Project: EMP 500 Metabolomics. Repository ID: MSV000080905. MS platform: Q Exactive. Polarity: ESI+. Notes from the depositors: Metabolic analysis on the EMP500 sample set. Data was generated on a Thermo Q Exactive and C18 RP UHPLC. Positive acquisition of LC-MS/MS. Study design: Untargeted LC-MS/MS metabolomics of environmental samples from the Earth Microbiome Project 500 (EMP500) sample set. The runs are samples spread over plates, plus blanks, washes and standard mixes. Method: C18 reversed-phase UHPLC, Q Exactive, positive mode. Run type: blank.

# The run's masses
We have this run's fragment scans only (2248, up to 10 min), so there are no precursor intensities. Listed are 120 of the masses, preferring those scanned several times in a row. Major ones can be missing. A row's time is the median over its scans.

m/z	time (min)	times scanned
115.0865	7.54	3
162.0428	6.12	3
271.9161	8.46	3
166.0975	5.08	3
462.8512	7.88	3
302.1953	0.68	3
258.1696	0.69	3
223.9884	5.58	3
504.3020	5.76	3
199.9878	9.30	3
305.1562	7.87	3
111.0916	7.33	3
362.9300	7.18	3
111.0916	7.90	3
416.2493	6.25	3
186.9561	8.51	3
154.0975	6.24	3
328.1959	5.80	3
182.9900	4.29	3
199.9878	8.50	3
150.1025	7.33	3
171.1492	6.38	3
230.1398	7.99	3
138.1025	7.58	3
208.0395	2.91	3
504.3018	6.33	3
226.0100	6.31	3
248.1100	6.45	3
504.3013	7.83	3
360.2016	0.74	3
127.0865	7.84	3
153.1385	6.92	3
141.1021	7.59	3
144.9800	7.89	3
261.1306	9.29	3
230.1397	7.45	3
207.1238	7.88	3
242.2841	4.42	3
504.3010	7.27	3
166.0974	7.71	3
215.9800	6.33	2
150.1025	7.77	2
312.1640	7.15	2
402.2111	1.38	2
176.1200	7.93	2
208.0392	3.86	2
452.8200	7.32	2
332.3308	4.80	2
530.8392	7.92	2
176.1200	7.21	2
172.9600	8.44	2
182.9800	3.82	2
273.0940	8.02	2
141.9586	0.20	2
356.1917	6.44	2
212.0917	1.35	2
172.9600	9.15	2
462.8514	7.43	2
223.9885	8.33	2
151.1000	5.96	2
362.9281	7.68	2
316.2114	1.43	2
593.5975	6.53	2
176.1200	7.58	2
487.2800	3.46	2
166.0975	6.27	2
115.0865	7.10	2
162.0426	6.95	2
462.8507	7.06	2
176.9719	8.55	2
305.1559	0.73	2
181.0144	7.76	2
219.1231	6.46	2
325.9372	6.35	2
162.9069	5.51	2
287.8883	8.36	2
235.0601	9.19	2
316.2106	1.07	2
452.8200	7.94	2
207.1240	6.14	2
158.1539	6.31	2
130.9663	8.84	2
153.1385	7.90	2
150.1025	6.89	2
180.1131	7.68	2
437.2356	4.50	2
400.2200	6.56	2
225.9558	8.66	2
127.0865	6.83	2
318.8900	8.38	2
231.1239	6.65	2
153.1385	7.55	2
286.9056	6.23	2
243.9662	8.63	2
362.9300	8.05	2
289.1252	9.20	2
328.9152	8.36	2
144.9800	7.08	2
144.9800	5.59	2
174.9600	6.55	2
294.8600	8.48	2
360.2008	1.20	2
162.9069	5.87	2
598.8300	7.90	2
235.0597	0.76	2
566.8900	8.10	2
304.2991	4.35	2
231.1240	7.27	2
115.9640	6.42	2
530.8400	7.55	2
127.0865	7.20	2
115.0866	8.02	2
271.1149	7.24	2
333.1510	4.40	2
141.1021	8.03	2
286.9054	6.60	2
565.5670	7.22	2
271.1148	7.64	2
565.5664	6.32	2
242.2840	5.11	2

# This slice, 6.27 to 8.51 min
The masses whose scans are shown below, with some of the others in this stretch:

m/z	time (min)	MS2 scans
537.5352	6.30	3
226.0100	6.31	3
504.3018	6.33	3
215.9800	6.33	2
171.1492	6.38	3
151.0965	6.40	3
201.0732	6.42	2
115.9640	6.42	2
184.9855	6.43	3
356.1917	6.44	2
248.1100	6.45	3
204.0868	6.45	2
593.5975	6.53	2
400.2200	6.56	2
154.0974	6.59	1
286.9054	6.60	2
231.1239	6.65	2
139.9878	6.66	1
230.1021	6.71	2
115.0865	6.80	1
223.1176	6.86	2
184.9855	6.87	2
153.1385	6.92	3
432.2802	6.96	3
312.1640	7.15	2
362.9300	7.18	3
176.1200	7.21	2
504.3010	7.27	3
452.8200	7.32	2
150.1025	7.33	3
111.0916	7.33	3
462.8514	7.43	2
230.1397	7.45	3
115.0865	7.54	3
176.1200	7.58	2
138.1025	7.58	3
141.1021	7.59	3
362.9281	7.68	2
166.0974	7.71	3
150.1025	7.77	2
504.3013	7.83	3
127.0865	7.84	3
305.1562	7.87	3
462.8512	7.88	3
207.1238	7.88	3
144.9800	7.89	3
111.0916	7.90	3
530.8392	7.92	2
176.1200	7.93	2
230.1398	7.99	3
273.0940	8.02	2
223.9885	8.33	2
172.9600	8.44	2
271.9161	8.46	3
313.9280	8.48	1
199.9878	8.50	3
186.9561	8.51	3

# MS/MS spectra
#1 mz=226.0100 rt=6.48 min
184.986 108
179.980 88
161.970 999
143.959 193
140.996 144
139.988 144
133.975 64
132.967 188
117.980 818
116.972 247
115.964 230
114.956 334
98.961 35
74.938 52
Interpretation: Reads as inorganic or metal-containing ion.

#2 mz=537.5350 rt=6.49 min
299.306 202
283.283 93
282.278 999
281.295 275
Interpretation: Tentatively N-[2-(hexadecanoylamino)ethyl]hexadecanamide, CCCCCCCCCCCCCCCC(=O)NCCNC(=O)CCCCCCCCCCCCCCC or a related isomer (C34H68N2O2, [M+H]+). Likely class: Fatty Acyls.

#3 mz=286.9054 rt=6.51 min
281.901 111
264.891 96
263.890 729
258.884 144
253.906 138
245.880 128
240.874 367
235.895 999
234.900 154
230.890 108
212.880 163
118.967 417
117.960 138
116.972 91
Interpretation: Reads as inorganic or metal-containing ion.

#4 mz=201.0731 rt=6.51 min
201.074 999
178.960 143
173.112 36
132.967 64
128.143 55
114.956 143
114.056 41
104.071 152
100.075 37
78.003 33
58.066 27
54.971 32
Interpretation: No confident match or formula.

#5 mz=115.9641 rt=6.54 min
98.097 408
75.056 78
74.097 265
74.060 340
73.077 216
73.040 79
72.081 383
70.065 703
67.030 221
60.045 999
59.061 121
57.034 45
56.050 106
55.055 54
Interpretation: No confident match or formula.

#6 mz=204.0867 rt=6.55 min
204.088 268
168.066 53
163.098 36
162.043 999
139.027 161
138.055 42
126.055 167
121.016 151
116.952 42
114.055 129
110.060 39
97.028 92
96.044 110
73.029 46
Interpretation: Ion formula probably C8H14NO5+. This spectrum alone may not be enough to confirm it.

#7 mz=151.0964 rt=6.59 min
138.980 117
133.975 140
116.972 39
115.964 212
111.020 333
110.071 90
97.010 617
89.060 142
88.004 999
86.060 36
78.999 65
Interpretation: Ion formula C6H15O4+; adduct and structure open. Much of the strong signal is not assigned to this ion.

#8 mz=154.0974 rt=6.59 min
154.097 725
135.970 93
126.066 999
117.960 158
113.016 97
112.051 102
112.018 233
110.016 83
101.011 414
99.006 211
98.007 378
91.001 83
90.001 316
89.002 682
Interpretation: Fragment formulas: 126.066 C5H8N3O+, 112.051 C4H6N3O+. Likely formula C7H11N3O ([M+H]+, ion C7H12N3O+). Much of the strong signal is not assigned to this ion.

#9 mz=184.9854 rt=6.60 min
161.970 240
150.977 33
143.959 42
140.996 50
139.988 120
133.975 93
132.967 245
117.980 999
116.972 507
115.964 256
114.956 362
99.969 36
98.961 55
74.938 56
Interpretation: Reads as inorganic or metal-containing ion.

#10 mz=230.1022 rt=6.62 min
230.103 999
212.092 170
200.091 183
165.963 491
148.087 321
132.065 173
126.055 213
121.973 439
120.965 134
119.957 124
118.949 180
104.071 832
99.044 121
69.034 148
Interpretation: Ion formula probably C10H16NO5+. This spectrum alone may not be enough to confirm it.

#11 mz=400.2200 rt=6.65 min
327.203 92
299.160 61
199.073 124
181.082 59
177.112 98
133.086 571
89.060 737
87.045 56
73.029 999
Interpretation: Fragments: 177.112 C8H17O4+, 89.060 C4H9O2+, 73.029 C3H5O2+. Ion formula probably C16H34NO10+.
Structure candidates for C16H30O10 [M+NH4]+, most likely first: O=C(O)CCOCCOCCOCCOCCOCCOCCC(=O)O (0.38) | O=COCCOCCOCCOCCOCCOCCOCCOC=O (in silico) (0.03) | other (0.59)

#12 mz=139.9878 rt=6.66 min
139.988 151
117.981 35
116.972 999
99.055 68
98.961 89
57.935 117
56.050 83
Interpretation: Reads as inorganic or metal-containing ion.

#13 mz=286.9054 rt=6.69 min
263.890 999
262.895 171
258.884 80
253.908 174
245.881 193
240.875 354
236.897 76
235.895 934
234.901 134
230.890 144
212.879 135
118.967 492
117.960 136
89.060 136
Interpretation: Reads as inorganic or metal-containing ion.

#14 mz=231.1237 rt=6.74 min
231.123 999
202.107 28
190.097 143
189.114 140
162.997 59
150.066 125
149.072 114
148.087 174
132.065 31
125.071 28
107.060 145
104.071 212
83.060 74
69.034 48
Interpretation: Ion formula C12H15N4O+; adduct and structure open. This scan alone may not settle the call.

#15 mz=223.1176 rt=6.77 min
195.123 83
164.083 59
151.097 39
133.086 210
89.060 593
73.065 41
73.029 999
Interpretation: Tentatively 2-[2-[2-(2-hydroxyethoxy)ethoxy]ethoxy]ethyl formate, O=COCCOCCOCCOCCO (C9H18O6, [M+H]+). Likely class: Carboxylic acids and derivatives.
Structure candidates for C9H18O6 [M+H]+, most likely first: 2-[2-[2-(2-hydroxyethoxy)ethoxy]ethoxy]ethyl formate, O=COCCOCCOCCOCCO (0.54) | other (0.46)

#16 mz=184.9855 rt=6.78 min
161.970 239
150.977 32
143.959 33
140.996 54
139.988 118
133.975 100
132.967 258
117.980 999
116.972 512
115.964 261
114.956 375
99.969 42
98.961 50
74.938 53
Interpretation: Reads as inorganic or metal-containing ion.

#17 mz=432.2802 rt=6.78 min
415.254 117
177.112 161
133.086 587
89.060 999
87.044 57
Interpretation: Fragment formulas: 415.254 C18H39O10+, 177.112 C8H17O4+, 89.060 C4H9O2+, 87.044 C4H7O2+. Likely Nonaethylene glycol, OCCOCCOCCOCCOCCOCCOCCOCCOCCO (C18H38O10, [M+NH4]+). Likely class: Organooxygen compounds.
Structure candidates for C18H38O10 [M+NH4]+, most likely first: Nonaethylene glycol, OCCOCCOCCOCCOCCOCCOCCOCCOCCO (0.88) | other (0.12)

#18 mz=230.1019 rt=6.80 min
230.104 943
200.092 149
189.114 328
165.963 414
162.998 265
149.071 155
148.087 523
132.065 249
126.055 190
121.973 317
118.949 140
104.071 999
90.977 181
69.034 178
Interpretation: Ion formula probably C10H16NO5+. This spectrum alone may not be enough to confirm it.

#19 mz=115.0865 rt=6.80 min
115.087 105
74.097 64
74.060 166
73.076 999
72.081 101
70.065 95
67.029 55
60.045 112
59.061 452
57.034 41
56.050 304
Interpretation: Fragments: 73.076 C3H9N2+, 59.061 C2H7N2+. Likely formula C5H10N2O ([M+H]+, ion C5H11N2O+).
Structure candidates for C5H10N2O [M+H]+, most likely first: N-(1-aminopropylidene)acetamide, CCC(N)=NC(C)=O (0.10) | N-ethanimidoyl-N-methylacetamide, CC(=N)N(C)C(C)=O (0.05) | other (0.85)

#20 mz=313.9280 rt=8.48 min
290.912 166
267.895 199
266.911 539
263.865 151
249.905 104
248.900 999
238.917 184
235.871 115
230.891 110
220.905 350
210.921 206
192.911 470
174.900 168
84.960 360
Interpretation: Reads as inorganic or metal-containing ion.

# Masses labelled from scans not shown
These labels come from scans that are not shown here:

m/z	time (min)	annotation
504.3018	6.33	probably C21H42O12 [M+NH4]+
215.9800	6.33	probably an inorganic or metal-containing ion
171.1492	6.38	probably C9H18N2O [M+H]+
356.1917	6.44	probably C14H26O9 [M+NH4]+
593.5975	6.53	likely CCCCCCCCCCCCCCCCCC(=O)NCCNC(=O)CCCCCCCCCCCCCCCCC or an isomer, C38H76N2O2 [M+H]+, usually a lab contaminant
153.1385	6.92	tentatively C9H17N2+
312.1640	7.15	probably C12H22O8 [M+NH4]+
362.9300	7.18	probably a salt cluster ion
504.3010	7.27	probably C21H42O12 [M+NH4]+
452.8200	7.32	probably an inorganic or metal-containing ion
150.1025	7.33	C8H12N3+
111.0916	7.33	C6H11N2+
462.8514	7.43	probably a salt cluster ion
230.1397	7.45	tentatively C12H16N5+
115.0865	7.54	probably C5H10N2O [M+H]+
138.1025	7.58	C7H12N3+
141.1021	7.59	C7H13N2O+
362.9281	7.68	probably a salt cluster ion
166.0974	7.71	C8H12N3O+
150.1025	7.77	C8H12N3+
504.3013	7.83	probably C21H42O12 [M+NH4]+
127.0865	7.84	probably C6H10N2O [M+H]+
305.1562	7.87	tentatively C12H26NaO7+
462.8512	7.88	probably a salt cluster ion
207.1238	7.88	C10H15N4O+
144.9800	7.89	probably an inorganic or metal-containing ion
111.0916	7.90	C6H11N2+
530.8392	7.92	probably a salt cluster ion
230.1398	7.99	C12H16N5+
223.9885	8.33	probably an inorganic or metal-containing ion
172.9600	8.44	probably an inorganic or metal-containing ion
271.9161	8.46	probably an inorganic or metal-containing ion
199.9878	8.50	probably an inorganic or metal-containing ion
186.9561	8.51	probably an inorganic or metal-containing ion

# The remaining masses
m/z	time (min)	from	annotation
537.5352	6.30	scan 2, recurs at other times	tentatively N-[2-(hexadecanoylamino)ethyl]hexadecanamide or an isomer, C34H68N2O2 [M+H]+, usually a lab contaminant (perhaps background, or a peak's tail)
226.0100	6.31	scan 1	probably an inorganic or metal-containing ion
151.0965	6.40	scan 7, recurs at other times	probably C6H15O4+ (the spectrum may be mixed) (perhaps background, or a peak's tail)
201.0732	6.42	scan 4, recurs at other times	no label (perhaps background, or a peak's tail)
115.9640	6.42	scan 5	no label
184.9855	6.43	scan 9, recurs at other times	probably an inorganic or metal-containing ion (perhaps background, or a peak's tail)
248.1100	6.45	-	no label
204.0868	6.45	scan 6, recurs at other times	tentatively C8H14NO5+ (perhaps background, or a peak's tail)
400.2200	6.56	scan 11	tentatively C16H34NO10+
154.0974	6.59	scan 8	probably C7H11N3O [M+H]+ (the spectrum may be mixed)
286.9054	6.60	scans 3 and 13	probably an inorganic or metal-containing ion
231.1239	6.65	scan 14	probably C12H15N4O+
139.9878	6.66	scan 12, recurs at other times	probably an inorganic or metal-containing ion (perhaps background, or a peak's tail)
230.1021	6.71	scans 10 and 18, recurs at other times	tentatively C10H16NO5+ (perhaps background, or a peak's tail)
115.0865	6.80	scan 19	probably C5H10N2O [M+H]+
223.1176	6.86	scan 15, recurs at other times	tentatively 2-[2-[2-(2-hydroxyethoxy)ethoxy]ethoxy]ethyl formate, C9H18O6 [M+H]+, usually a lab contaminant (perhaps background, or a peak's tail)
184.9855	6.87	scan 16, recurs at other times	probably an inorganic or metal-containing ion (perhaps background, or a peak's tail)
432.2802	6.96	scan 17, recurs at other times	likely Nonaethylene glycol, C18H38O10 [M+NH4]+, usually a lab contaminant (perhaps background, or a peak's tail)
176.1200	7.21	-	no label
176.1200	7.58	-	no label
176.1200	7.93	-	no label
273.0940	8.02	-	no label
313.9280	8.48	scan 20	probably an inorganic or metal-containing ion